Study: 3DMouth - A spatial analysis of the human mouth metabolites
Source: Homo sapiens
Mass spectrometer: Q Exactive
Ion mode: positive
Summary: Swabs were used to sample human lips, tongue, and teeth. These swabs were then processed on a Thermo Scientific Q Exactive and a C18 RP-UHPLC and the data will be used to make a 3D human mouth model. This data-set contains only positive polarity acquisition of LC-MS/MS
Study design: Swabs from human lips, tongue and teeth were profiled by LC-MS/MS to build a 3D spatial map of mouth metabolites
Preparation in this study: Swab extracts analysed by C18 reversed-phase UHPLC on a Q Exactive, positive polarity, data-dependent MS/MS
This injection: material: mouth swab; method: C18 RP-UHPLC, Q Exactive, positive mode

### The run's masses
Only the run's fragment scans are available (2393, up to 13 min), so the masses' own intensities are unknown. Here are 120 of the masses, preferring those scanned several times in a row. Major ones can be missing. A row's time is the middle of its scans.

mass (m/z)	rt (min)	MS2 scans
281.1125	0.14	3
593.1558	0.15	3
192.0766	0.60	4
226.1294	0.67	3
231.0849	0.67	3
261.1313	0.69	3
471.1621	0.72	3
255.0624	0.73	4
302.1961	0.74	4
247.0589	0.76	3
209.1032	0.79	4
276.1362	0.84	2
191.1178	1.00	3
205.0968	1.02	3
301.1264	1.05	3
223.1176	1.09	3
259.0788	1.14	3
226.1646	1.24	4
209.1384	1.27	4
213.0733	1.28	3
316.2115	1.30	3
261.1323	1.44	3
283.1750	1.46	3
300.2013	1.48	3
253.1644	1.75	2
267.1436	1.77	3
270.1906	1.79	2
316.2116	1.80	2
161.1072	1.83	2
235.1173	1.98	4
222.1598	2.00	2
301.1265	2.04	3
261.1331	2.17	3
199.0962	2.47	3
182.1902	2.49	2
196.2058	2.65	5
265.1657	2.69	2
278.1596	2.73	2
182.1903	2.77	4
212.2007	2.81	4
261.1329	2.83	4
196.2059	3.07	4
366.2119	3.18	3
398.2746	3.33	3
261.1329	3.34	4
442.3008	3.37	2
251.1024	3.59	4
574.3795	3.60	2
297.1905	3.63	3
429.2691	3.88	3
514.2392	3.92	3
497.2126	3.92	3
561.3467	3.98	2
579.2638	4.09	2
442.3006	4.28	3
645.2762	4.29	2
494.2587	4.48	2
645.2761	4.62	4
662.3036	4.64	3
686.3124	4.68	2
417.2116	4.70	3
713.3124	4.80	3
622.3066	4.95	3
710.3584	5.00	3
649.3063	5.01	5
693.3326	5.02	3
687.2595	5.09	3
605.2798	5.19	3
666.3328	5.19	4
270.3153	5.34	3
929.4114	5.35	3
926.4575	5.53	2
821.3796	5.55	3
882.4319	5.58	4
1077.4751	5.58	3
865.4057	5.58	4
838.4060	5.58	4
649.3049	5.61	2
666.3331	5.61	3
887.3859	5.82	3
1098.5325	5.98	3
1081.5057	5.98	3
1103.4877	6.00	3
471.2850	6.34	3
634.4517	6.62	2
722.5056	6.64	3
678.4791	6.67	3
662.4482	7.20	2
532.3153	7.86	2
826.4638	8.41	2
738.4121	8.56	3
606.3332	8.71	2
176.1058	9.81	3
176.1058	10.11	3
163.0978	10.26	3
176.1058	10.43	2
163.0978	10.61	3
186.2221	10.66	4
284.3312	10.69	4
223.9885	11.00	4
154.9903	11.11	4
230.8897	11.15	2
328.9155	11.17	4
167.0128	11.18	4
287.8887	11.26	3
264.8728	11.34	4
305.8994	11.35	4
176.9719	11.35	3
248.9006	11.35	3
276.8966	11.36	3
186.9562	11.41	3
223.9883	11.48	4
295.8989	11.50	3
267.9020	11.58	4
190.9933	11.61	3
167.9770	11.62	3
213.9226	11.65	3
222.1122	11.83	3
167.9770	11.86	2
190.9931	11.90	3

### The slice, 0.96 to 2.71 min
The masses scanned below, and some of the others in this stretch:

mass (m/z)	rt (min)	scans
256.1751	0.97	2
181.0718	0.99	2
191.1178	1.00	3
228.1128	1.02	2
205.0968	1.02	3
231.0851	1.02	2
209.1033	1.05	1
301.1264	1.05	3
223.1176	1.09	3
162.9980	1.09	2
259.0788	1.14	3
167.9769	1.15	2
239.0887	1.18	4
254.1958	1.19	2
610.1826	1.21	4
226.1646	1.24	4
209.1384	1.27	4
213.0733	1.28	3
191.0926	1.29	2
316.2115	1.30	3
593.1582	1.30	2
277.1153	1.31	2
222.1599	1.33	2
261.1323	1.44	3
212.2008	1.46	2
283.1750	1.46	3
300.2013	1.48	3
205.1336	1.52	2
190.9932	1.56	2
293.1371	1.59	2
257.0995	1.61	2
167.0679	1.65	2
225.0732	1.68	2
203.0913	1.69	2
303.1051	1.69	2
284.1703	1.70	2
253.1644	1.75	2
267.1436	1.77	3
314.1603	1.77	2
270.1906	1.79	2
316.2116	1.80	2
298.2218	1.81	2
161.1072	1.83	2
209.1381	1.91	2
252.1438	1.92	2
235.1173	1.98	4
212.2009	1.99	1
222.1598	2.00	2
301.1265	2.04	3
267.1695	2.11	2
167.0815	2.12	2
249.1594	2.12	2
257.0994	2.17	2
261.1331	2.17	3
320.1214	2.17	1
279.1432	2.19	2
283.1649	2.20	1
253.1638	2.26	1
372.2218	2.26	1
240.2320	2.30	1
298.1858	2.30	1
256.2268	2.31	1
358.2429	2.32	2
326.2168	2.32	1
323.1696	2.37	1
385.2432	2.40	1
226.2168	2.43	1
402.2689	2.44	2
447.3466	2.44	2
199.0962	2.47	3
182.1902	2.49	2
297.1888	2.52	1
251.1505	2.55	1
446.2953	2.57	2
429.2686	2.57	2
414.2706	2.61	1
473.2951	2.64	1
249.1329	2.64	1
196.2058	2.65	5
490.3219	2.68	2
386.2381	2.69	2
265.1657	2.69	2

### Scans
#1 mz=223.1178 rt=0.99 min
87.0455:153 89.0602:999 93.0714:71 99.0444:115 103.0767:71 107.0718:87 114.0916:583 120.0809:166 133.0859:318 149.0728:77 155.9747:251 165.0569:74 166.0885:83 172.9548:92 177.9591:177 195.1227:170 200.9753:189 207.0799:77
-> Precursor loses CO to 195.1227. Fragments with one fitting formula: 103.0767 C5H11O2+, 93.0714 C7H9+, 89.0602 C4H9O2+, 87.0455 C4H7O2+. Commonly read as 89.0602 (polyethylene glycol unit), though other structures fit. Formula candidates: C10H15N4O2+ 0.14. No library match.

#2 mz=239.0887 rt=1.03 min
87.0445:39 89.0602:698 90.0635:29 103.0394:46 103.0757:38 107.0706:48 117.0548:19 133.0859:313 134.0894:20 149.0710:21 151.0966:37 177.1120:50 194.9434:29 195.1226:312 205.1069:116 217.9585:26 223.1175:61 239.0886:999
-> Tentatively Lactone G (AA-DEG), O=C1CCCCC(=O)OCCOCCO1 (C10H16O5, [M+Na]+). This ion alone may not settle the call. Estimated probability 0.58.
Fragment ions: 239.0886 C10H16NaO5+ (precursor); 151.0966 C6H15O4+ (C4HNaO lost); 107.0706 C4H11O3+ (C6H5NaO2 lost); 103.0757 C5H11O2+ (C5H5NaO3 lost); 103.0394 C4H7O3+ (C6H9NaO2 lost); 89.0602 C4H9O2+ (C6H7NaO3 lost); 87.0445 C4H7O2+ (C6H9NaO3 lost)

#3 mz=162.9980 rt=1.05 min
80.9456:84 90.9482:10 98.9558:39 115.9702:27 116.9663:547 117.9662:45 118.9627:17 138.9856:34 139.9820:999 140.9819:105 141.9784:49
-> Likely inorganic or metal-containing ion. Estimated probability 0.80.

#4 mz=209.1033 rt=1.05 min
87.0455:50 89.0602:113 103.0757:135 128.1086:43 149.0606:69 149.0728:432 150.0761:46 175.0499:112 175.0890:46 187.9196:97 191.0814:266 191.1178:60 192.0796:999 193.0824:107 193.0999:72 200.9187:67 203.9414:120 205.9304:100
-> Best ion formula, uncertain: C9H13N4O2+. This ion alone may not settle the call.

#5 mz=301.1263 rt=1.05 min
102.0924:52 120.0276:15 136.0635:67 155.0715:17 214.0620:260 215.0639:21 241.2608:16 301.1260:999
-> C13H18N4NaO3+; most likely C13H18N4O3 as [M+Na]+. No structure assigned. This ion alone may not settle the call. Estimated probability 0.82.
Fragment ions: 301.1260 C13H18N4NaO3+ (precursor); 214.0620 C11H8N3O2+; 102.0924 C5H12NO+ (C8H6N3NaO2 lost)

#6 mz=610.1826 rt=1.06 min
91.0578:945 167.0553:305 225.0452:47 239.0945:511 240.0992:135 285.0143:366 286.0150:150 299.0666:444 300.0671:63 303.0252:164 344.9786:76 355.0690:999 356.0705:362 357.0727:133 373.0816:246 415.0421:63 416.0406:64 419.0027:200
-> Likely siloxane background ion. Estimated probability 0.95.

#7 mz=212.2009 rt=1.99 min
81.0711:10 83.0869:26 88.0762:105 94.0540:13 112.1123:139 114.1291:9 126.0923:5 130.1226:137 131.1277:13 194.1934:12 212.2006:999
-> C13H26NO+; most likely C13H25NO as [M+H]+. No structure assigned. Estimated probability 0.94.
Possible structures for C13H25NO [M+H]+ (probability): N-cyclohexyl-N-methylcyclohexanamine oxide, C[N+]([O-])(C1CCCCC1)C1CCCCC1 (in silico): 9%; 2-[cyclohexyl(methyl)amino]cyclohexan-1-ol, CN(C1CCCCC1)C1CCCCC1O: 7%; other: 84%
Fragment ions: 212.2006 C13H26NO+ (precursor); 130.1226 C7H16NO+ (C6H10 lost); 114.1291 C7H16N+ (C6H10O lost); 112.1123 C7H14N+ (C6H12O lost); 88.0762 C4H10NO+ (C9H16 lost); 83.0869 C6H11+ (C7H15NO lost); 81.0711 C6H9+ (C7H17NO lost)

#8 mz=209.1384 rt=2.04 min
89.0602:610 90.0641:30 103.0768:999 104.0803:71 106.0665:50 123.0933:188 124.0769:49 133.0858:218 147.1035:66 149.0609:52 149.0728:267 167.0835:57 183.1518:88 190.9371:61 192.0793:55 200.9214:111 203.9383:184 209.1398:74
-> Composition C9H21O5+; not identified further. Estimated probability 1.00. Class: Organooxygen compounds. Possibly formed in the source.
Fragment ions: 209.1398 C9H21O5+ (precursor); 147.1035 C7H15O3+ (C2H6O2 lost); 103.0768 C5H11O2+ (C4H10O3 lost); 89.0602 C4H9O2+ (C5H12O3 lost)

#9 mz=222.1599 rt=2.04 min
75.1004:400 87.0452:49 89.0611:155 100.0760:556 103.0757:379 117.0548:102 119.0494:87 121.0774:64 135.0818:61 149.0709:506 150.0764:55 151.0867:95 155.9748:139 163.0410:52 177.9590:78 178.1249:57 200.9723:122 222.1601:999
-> C12H20N3O+; most likely C12H19N3O as [M+H]+. No structure assigned. Estimated probability 0.95. Class: Benzene and substituted derivatives.
Possible structures for C12H19N3O [M+H]+ (probability): 3-(3-amino-4-methylphenyl)-1,1-diethylurea, CCN(CC)C(=O)Nc1ccc(C)c(N)c1: 12%; 3-(3-amino-2-methylphenyl)-1,1-diethylurea, CCN(CC)C(=O)Nc1cccc(N)c1C: 11%; 3-(5-amino-2-methylphenyl)-1,1-diethylurea, CCN(CC)C(=O)Nc1cc(N)ccc1C: 8%; other: 69%
Fragment ions: 222.1601 C12H20N3O+ (precursor); 151.0867 C8H11N2O+ (C4H9N lost); 149.0709 C8H9N2O+ (C4H11N lost); 135.0818 C9H11O+ (C3H9N3 lost); 121.0774 C7H9N2+ (C5H11NO lost); 119.0494 C8H7O+ (C4H13N3 lost); 100.0760 C5H10NO+ (C7H10N2 lost)

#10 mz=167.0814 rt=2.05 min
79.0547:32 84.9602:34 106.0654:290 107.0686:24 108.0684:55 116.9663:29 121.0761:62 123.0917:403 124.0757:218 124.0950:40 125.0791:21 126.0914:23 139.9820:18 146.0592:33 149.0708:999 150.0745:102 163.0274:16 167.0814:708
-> Composition C8H11N2O2+; not identified further. Estimated probability 1.00.
Fragment ions: 167.0814 C8H11N2O2+ (precursor); 149.0708 C8H9N2O+ (H2O lost); 124.0757 C7H10NO+ (HNCO lost); 123.0917 C7H11N2+ (CO2 lost); 121.0761 C7H9N2+ (CH2O2 lost); 106.0654 C7H8N+ (CH3NO2 lost)

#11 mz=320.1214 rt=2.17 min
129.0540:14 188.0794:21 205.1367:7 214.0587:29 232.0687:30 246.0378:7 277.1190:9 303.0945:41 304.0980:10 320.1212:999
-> C13H19N3NaO5+; most likely C13H19N3O5 as [M+Na]+. No structure assigned. Estimated probability 0.96. Class: Benzene and substituted derivatives.
Fragment ions: 320.1212 C13H19N3NaO5+ (precursor); 303.0945 C13H16N2NaO5+ (NH3 lost); 277.1190 C12H18N2NaO4+ (HNCO lost); 246.0378 C10H9NNaO5+ (C3H10N2 lost); 232.0687 C9H11N3NaO3+ (C4H8O2 lost); 214.0587 C9H9N3NaO2+ (C4H10O3 lost); 188.0794 C8H11N3NaO+ (C5H8O4 lost)

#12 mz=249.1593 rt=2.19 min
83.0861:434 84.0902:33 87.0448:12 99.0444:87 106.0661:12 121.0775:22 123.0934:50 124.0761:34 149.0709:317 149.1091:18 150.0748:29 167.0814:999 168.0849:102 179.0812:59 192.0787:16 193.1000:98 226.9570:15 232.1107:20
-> C14H21N2O2+; most likely C14H20N2O2 as [M+H]+. No structure assigned. Estimated probability 0.92. Class: Benzene and substituted derivatives.
Fragment ions: 179.0812 C9H11N2O2+ (C5H10 lost); 167.0814 C8H11N2O2+ (C6H10 lost); 149.0709 C8H9N2O+ (C6H12O lost); 123.0934 C7H11N2+ (C7H10O2 lost); 99.0444 C5H7O2+ (C9H14N2 lost); 83.0861 C6H11+ (C8H10N2O2 lost)

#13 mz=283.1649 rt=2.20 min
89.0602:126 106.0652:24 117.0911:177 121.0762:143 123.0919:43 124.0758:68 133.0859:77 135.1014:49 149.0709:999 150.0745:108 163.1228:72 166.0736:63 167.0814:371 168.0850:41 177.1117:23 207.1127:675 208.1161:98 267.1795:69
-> C14H23N2O4+; most likely C14H22N2O4 as [M+H]+. No structure assigned. Estimated probability 0.99. Class: Benzene and substituted derivatives.
Fragment ions: 207.1127 C11H15N2O2+ (C3H8O2 lost); 167.0814 C8H11N2O2+ (C6H12O2 lost); 163.1228 C10H15N2+ (C4H8O4 lost); 149.0709 C8H9N2O+ (C6H14O3 lost); 135.1014 C6H15O3+ (C8H8N2O lost); 124.0758 C7H10NO+ (C7H13NO3 lost); 123.0919 C7H11N2+ (C7H12O4 lost); 121.0762 C7H9N2+ (C7H14O4 lost); 117.0911 C6H13O2+ (C8H10N2O2 lost)

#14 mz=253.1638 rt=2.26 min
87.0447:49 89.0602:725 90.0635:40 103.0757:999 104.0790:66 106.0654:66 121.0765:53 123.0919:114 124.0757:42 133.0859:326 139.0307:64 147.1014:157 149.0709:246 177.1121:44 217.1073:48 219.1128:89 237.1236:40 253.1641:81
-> C11H25O6+; most likely C11H24O6 as [M+H]+. No structure assigned. Estimated probability 0.98. Class: Organooxygen compounds.
Possible structures for C11H24O6 [M+H]+ (probability): 2,5,8,11,14-Pentaoxahexadecan-16-ol, COCCOCCOCCOCCOCCO: 12%; other: 88%
Fragment ions: 253.1641 C11H25O6+ (precursor); 177.1121 C8H17O4+ (C3H8O2 lost); 147.1014 C7H15O3+ (C4H10O3 lost); 103.0757 C5H11O2+ (C6H14O4 lost); 89.0602 C4H9O2+ (C7H16O4 lost); 87.0447 C4H7O2+

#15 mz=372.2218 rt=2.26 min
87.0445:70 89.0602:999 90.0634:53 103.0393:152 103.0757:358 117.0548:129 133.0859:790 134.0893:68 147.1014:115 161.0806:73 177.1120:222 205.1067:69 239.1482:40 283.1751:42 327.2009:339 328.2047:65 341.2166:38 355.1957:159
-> C15H34NO9+; most likely C15H30O9 as [M+NH4]+. No structure assigned. Estimated probability 0.97. Class: Carboxylic acids and derivatives.
Possible structures for C15H30O9 [M+NH4]+ (probability): O=C(O)CCOCCOCCOCCOCCOCCOCCO: 43%; COC(=O)COCCOCCOCCOCCOCCOCCO: 9%; other: 48%
Fragment ions: 355.1957 C15H31O9+ (NH3 lost); 327.2009 C14H31O8+ (CH3NO lost); 283.1751 C12H27O7+ (C3H7NO2 lost); 177.1120 C8H17O4+ (C7H17NO5 lost); 161.0806 C7H13O4+; 147.1014 C7H15O3+; 117.0548 C5H9O3+; 103.0757 C5H11O2+; 103.0393 C4H7O3+; 89.0602 C4H9O2+; 87.0445 C4H7O2+

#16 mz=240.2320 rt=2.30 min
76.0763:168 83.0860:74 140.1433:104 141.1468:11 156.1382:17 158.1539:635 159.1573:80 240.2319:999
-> C15H30NO+; most likely C15H29NO as [M+H]+. No structure assigned. Estimated probability 0.96. Class: Organonitrogen compounds.
Possible structures for C15H29NO [M+H]+ (probability): N-(2-cyclohexyloxypropyl)cyclohexanamine, CC(CNC1CCCCC1)OC1CCCCC1: 7%; 1-(dicyclohexylamino)propan-2-ol, CC(O)CN(C1CCCCC1)C1CCCCC1: 6%; N-(2-cyclohexyloxyethyl)-N-methylcyclohexanamine, CN(CCOC1CCCCC1)C1CCCCC1: 6%; other: 81%
Fragment ions: 240.2319 C15H30NO+ (precursor); 158.1539 C9H20NO+ (C6H10 lost); 140.1433 C9H18N+ (C6H12O lost); 83.0860 C6H11+ (C9H19NO lost); 76.0763 C3H10NO+ (C12H20 lost)

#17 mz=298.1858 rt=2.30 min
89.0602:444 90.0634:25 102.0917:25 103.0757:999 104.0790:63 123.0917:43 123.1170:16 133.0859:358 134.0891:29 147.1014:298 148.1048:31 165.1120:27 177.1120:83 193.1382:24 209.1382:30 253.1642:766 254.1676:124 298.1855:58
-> C12H28NO7+; most likely C12H24O7 as [M+NH4]+. No structure assigned. Estimated probability 0.96.
Possible structures for C12H24O7 [M+NH4]+ (probability): COCCOCCOCCOCCOCCOC=O: 17%; other: 83%
Fragment ions: 298.1855 C12H28NO7+ (precursor); 253.1642 C11H25O6+ (CH3NO lost); 177.1120 C8H17O4+ (C4H11NO3 lost); 147.1014 C7H15O3+ (C5H13NO4 lost); 103.0757 C5H11O2+ (C7H17NO5 lost); 89.0602 C4H9O2+

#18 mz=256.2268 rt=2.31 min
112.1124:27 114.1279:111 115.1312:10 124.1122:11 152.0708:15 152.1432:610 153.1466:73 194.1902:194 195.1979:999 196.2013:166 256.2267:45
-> Composition C15H30NO2+; not identified further. Estimated probability 0.99.
Fragment ions: 256.2267 C15H30NO2+ (precursor); 194.1902 C13H24N+ (C2H6O2 lost); 152.1432 C10H18N+ (C5H12O2 lost); 114.1279 C7H16N+ (C8H14O2 lost)

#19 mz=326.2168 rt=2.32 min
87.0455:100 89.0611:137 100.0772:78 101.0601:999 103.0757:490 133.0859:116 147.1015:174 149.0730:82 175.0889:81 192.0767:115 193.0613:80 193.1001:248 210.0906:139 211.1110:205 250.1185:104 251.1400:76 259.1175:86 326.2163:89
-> C14H32NO7+; most likely C14H28O7 as [M+NH4]+. No structure assigned. Estimated probability 0.92.
Fragment ions: 326.2163 C14H32NO7+ (precursor); 147.1015 C7H15O3+ (C7H17NO4 lost); 103.0757 C5H11O2+; 101.0601 C5H9O2+; 89.0611 C4H9O2+; 87.0455 C4H7O2+

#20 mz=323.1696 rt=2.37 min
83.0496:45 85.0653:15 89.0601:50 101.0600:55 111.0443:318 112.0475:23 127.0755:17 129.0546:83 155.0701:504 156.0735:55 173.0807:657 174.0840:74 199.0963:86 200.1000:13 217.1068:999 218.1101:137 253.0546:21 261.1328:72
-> Composition C14H27O8+; not identified further. Estimated probability 0.98. Class: Fatty Acyls.
Fragment ions: 261.1328 C12H21O6+ (C2H6O2 lost); 217.1068 C10H17O5+ (C4H10O3 lost); 173.0807 C8H13O4+ (C6H14O4 lost); 129.0546 C6H9O3+ (C8H18O5 lost); 111.0443 C6H7O2+; 101.0600 C5H9O2+; 89.0601 C4H9O2+; 83.0496 C5H7O+

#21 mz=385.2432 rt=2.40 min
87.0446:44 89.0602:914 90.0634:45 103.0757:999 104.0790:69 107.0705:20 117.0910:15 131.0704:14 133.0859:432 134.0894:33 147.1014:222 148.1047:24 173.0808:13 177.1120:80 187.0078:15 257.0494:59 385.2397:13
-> Composition C17H37O9+; not identified further. Estimated probability 1.00. Class: Organooxygen compounds.
Fragment ions: 385.2397 C17H37O9+ (precursor); 177.1120 C8H17O4+; 147.1014 C7H15O3+; 103.0757 C5H11O2+; 89.0602 C4H9O2+; 87.0446 C4H7O2+

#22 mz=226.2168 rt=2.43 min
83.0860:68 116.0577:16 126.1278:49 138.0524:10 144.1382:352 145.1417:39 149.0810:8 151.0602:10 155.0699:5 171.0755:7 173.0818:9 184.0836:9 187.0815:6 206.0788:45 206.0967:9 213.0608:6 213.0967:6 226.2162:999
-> C14H28NO+; most likely C14H27NO as [M+H]+. No structure assigned. Estimated probability 0.92. Class: Organonitrogen compounds.
Possible structures for C14H27NO [M+H]+ (probability): 2-(dicyclohexylamino)ethanol, OCCN(C1CCCCC1)C1CCCCC1: 27%; N-cyclohexyloctanamide, CCCCCCCC(=O)NC1CCCCC1: 5%; other: 68%
Fragment ions: 226.2162 C14H28NO+ (precursor); 144.1382 C8H18NO+ (C6H10 lost); 126.1278 C8H16N+ (C6H12O lost); 83.0860 C6H11+ (C8H17NO lost)

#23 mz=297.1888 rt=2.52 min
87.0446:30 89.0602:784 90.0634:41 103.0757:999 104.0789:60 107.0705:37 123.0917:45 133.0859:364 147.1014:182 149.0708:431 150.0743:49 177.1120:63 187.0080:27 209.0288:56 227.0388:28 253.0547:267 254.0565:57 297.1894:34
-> C13H29O7+; most likely C13H28O7 as [M+H]+. No structure assigned. Estimated probability 1.00.
Possible structures for C13H28O7 [M+H]+ (probability): hexaethylene glycol monomethyl ether, COCCOCCOCCOCCOCCOCCO: 53%; other: 47%
Fragment ions: 297.1894 C13H29O7+ (precursor); 177.1120 C8H17O4+ (C5H12O3 lost); 147.1014 C7H15O3+ (C6H14O4 lost); 103.0757 C5H11O2+ (C8H18O5 lost); 89.0602 C4H9O2+

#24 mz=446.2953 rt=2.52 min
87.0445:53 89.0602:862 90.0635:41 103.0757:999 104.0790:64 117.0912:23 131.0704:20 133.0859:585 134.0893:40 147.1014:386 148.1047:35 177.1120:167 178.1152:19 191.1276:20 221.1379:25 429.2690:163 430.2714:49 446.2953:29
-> C19H44NO10+; most likely C19H40O10 as [M+NH4]+. No structure assigned. Estimated probability 1.00. Class: Organooxygen compounds.
Possible structures for C19H40O10 [M+NH4]+ (probability): nonaethylene glycol monomethyl ether, COCCOCCOCCOCCOCCOCCOCCOCCOCCO: 50%; other: 50%
Fragment ions: 446.2953 C19H44NO10+ (precursor); 429.2690 C19H41O10+ (NH3 lost); 177.1120 C8H17O4+; 147.1014 C7H15O3+; 103.0757 C5H11O2+; 89.0602 C4H9O2+; 87.0445 C4H7O2+

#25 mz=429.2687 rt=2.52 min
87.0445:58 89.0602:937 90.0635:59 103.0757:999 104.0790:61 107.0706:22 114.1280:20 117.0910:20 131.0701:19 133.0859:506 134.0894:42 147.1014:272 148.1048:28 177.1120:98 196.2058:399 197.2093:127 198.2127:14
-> Appears at about the same time as scan 24, and the two masses fit one molecule, C19H40O10, as [M+NH4]+ there and [M+H]+ here. [M+H]+ of C19H40O10, probably nonaethylene glycol monomethyl ether, COCCOCCOCCOCCOCCOCCOCCOCCOCCO. Estimated probability 0.76. Class: Organooxygen compounds.
Possible structures for C19H40O10 [M+H]+ (probability): nonaethylene glycol monomethyl ether, COCCOCCOCCOCCOCCOCCOCCOCCOCCO: 76%; other: 24%
Fragment ions: 177.1120 C8H17O4+; 147.1014 C7H15O3+ (*CCOCCOCCOC); 103.0757 C5H11O2+ (*CCOCCOC); 89.0602 C4H9O2+; 87.0445 C4H7O2+

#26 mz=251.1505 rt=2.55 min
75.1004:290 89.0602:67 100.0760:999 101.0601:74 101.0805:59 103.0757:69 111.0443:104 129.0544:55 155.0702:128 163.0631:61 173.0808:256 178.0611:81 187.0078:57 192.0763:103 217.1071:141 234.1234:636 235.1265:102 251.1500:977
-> C12H19N4O2+; most likely C12H18N4O2 as [M+H]+. No structure assigned. Estimated probability 0.77.
Fragment ions: 251.1500 C12H19N4O2+ (precursor); 234.1234 C12H16N3O2+ (NH3 lost); 217.1071 C11H13N4O+; 192.0763 C9H10N3O2+ (C3H9N lost); 178.0611 C8H8N3O2+ (C4H11N lost); 111.0443 C6H7O2+ (C6H12N4 lost); 103.0757 C5H11O2+ (C7H8N4 lost); 101.0601 C5H9O2+ (C7H10N4 lost); 100.0760 C5H10NO+ (C7H9N3O lost)

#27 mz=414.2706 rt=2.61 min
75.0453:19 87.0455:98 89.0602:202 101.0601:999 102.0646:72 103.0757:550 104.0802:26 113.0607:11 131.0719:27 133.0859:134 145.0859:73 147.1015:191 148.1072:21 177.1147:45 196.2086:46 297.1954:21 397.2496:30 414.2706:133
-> C18H40NO9+; most likely C18H36O9 as [M+NH4]+. No structure assigned. Estimated probability 0.94.
Possible structures for C18H36O9 [M+NH4]+ (probability): CCOC(=O)CCOCCOCCOCCOCCOCCOCCOC: 38%; COCCOCCOCCOCCOCCOCCOCCOCCC=O: 15%; COCCOCCOCCOCCOCCOCCOCCCC(=O)OC (in silico): 4%; other: 43%
Fragment ions: 414.2706 C18H40NO9+ (precursor); 147.1015 C7H15O3+; 145.0859 C7H13O3+; 103.0757 C5H11O2+; 101.0601 C5H9O2+; 89.0602 C4H9O2+; 87.0455 C4H7O2+

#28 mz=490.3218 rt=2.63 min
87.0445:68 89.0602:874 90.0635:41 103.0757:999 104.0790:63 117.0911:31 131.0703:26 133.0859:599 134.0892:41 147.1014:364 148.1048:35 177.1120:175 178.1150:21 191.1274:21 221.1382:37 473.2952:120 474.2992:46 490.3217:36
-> [M+NH4]+ of C21H44O11, probably COCCOCCOCCOCCOCCOCCOCCOCCOCCOCCO. Estimated probability 0.75. Class: Organooxygen compounds.
Possible structures for C21H44O11 [M+NH4]+ (probability): COCCOCCOCCOCCOCCOCCOCCOCCOCCOCCO: 75%; other: 25%
Fragment ions: 490.3217 C21H48NO11+ (precursor); 473.2952 C21H45O11+ (NH3 lost); 177.1120 C8H17O4+; 147.1014 C7H15O3+ (*CCOCCOCCOC); 103.0757 C5H11O2+ (*CCOCCOC); 89.0602 C4H9O2+; 87.0445 C4H7O2+

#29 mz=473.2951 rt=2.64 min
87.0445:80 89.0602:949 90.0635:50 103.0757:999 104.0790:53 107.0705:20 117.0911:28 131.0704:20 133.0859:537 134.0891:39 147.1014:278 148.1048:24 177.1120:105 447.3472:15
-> Comes out with scan 28, and the two masses fit one molecule, C21H44O11, as [M+NH4]+ there and [M+H]+ here. That would make the ion C21H45O11+.
Fragment ions: 177.1120 C8H17O4+; 147.1014 C7H15O3+; 131.0704 C6H11O3+; 117.0911 C6H13O2+; 107.0705 C4H11O3+; 103.0757 C5H11O2+; 89.0602 C4H9O2+; 87.0445 C4H7O2+

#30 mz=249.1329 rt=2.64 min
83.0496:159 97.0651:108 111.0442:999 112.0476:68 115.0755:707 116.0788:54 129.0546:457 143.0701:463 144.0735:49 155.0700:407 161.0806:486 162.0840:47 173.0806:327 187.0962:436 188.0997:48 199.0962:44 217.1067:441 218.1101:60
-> C11H21O6+; most likely C11H20O6 as [M+H]+. No structure assigned. Estimated probability 0.99.
Possible structures for C11H20O6 [M+H]+ (probability): 6-O-[2-(2-hydroxyethoxy)ethyl] 1-O-methyl hexanedioate, COC(=O)CCCCC(=O)OCCOCCO (in silico): 13%; O=C(O)CCCCCC(=O)OCCOCCO (in silico): 4%; other: 83%
Fragment ions: 217.1067 C10H17O5+ (CH4O lost); 199.0962 C10H15O4+; 187.0962 C9H15O4+ (C2H6O2 lost); 173.0806 C8H13O4+ (C3H8O2 lost); 161.0806 C7H13O4+ (C4H8O2 lost); 143.0701 C7H11O3+ (C4H10O3 lost); 129.0546 C6H9O3+ (C5H12O3 lost); 115.0755 C6H11O2+ (C5H10O4 lost); 111.0442 C6H7O2+; 97.0651 C6H9O+ (C5H12O5 lost); 83.0496 C5H7O+ (C6H14O5 lost)

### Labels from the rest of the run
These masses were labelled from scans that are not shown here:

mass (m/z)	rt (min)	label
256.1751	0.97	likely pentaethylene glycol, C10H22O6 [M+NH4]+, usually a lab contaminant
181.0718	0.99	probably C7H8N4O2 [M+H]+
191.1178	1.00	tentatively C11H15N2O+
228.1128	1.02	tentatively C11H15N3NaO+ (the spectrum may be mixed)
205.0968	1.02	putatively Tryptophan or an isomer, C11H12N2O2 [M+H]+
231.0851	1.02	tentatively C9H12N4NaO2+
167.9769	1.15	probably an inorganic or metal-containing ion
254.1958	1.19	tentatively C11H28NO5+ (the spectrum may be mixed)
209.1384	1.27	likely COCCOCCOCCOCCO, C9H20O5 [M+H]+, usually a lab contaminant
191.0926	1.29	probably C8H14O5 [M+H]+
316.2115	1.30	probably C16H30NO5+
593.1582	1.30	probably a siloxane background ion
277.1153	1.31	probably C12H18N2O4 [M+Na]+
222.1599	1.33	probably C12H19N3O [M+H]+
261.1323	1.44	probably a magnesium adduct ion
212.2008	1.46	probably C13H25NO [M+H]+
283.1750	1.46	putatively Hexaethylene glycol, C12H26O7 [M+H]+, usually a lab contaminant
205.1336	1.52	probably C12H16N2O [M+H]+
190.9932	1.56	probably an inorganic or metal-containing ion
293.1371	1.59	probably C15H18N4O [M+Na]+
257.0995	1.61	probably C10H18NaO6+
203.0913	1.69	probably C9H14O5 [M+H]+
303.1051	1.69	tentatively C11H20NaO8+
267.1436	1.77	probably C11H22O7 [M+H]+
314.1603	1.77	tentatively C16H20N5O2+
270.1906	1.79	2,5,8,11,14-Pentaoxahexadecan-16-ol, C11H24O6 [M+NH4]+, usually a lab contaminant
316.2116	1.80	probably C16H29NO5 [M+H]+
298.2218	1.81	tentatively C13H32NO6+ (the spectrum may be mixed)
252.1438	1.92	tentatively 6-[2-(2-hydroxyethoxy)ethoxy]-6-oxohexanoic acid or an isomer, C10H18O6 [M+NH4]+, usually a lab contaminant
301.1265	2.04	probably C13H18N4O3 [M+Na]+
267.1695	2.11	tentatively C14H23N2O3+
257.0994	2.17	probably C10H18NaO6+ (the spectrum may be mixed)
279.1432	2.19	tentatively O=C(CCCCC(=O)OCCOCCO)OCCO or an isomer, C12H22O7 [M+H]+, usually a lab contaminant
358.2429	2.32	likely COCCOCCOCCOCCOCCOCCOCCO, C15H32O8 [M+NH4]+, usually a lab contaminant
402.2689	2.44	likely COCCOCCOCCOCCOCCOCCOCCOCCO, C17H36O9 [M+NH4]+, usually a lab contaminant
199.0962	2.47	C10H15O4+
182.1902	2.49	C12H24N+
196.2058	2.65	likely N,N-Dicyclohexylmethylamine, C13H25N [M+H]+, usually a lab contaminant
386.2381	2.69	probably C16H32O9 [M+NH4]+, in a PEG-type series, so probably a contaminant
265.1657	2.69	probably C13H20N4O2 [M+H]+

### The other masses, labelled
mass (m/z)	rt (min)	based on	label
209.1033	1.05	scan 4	tentatively C9H13N4O2+
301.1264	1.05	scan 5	probably C13H18N4O3 [M+Na]+
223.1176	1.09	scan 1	unknown
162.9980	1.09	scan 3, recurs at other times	probably an inorganic or metal-containing ion (perhaps background, or a peak's tail)
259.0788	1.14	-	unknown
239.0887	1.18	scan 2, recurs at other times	tentatively Lactone G (AA-DEG), C10H16O5 [M+Na]+, usually a lab contaminant (perhaps background, or a peak's tail)
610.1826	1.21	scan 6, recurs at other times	probably a siloxane background ion (perhaps background, or a peak's tail)
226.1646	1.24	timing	probably [M+NH4]+ of the molecule that gives 209.1384 (likely COCCOCCOCCOCCO), usually a lab contaminant
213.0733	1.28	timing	probably [M+Na]+ of the molecule that gives 191.0926 (C8H14O5)
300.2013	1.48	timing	probably [M+NH4]+ of the molecule that gives 283.1750 (putatively Hexaethylene glycol), usually a lab contaminant
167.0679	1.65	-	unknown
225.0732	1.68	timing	probably [M+Na]+ of the molecule that gives 203.0913 (C9H14O5)
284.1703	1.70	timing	probably [M+NH4]+ of the molecule that gives 267.1436 (C11H22O7)
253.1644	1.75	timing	probably [M+H]+ of the molecule that gives 270.1906 (2,5,8,11,14-Pentaoxahexadecan-16-ol), usually a lab contaminant
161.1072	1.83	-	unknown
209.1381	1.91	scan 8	C9H21O5+
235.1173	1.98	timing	probably [M+H]+ of the molecule that gives 252.1438 (C10H18O6), usually a lab contaminant
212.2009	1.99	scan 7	probably C13H25NO [M+H]+
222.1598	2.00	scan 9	probably C12H19N3O [M+H]+
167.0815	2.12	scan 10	C8H11N2O2+
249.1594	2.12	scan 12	probably C14H20N2O2 [M+H]+
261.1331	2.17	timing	probably [M+H-H2O]+ of the molecule that gives 279.1432 (tentatively O=C(CCCCC(=O)OCCOCCO)OCCO or an isomer), usually a lab contaminant
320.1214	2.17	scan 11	probably C13H19N3O5 [M+Na]+
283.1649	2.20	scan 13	probably C14H22N2O4 [M+H]+
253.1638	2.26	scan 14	probably C11H24O6 [M+H]+
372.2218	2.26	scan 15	probably C15H30O9 [M+NH4]+
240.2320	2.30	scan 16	probably C15H29NO [M+H]+
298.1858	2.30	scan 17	probably C12H24O7 [M+NH4]+, in a PEG-type series, so probably a contaminant
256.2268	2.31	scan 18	C15H30NO2+
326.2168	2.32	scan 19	probably C14H28O7 [M+NH4]+
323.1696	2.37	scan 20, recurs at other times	C14H27O8+ (perhaps background, or a peak's tail)
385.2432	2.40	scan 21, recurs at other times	C17H37O9+ (perhaps background, or a peak's tail)
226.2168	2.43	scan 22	probably C14H27NO [M+H]+
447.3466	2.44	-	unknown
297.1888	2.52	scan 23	probably C13H28O7 [M+H]+
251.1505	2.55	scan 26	probably C12H18N4O2 [M+H]+
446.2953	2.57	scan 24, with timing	probably [M+NH4]+ of the molecule that gives 429.2686 (likely nonaethylene glycol monomethyl ether), usually a lab contaminant
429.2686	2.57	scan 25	likely nonaethylene glycol monomethyl ether, C19H40O10 [M+H]+, usually a lab contaminant
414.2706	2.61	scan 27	probably C18H36O9 [M+NH4]+
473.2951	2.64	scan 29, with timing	probably [M+H]+ of the molecule that gives 490.3219 (likely COCCOCCOCCOCCOCCOCCOCCOCCOCCOCCO), usually a lab contaminant
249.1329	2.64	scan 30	probably C11H20O6 [M+H]+
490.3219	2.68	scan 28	likely COCCOCCOCCOCCOCCOCCOCCOCCOCCOCCO, C21H44O11 [M+NH4]+, usually a lab contaminant

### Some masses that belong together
- At 1.27 min, 2 masses probably come from one molecule, likely COCCOCCOCCOCCO (C9H20O5), usually a lab contaminant: 209.1384 [M+H]+ and 226.1646 [M+NH4]+.
- At 1.29 min, 2 masses probably come from one molecule, C8H14O5: 191.0926 [M+H]+ and 213.0733 [M+Na]+.
- At 1.46 min, 2 masses probably come from one molecule, putatively Hexaethylene glycol (C12H26O7), usually a lab contaminant: 283.1750 [M+H]+ and 300.2013 [M+NH4]+.
- At 1.69 min, 2 masses probably come from one molecule, C9H14O5: 203.0913 [M+H]+ and 225.0732 [M+Na]+.
- At 1.77 min, 2 masses probably come from one molecule, C11H22O7: 267.1436 [M+H]+ and 284.1703 [M+NH4]+.
- At 1.79 min, 2 masses probably come from one molecule, 2,5,8,11,14-Pentaoxahexadecan-16-ol (C11H24O6), usually a lab contaminant: 270.1906 [M+NH4]+ and 253.1644 [M+H]+.
- At 1.92 min, 2 masses probably come from one molecule, tentatively 6-[2-(2-hydroxyethoxy)ethoxy]-6-oxohexanoic acid or an isomer (C10H18O6), usually a lab contaminant: 252.1438 [M+NH4]+ and 235.1173 [M+H]+.
- At 2.19 min, 2 masses probably come from one molecule, tentatively O=C(CCCCC(=O)OCCOCCO)OCCO or an isomer (C12H22O7), usually a lab contaminant: 279.1432 [M+H]+ and 261.1331 [M+H-H2O]+.
- At 2.57 min, 2 masses probably come from one molecule, likely nonaethylene glycol monomethyl ether (C19H40O10), usually a lab contaminant: 429.2686 [M+H]+ and 446.2953 [M+NH4]+.
- At 2.68 min, 2 masses probably come from one molecule, likely COCCOCCOCCOCCOCCOCCOCCOCCOCCOCCO (C21H44O11), usually a lab contaminant: 490.3219 [M+NH4]+ and 473.2951 [M+H]+.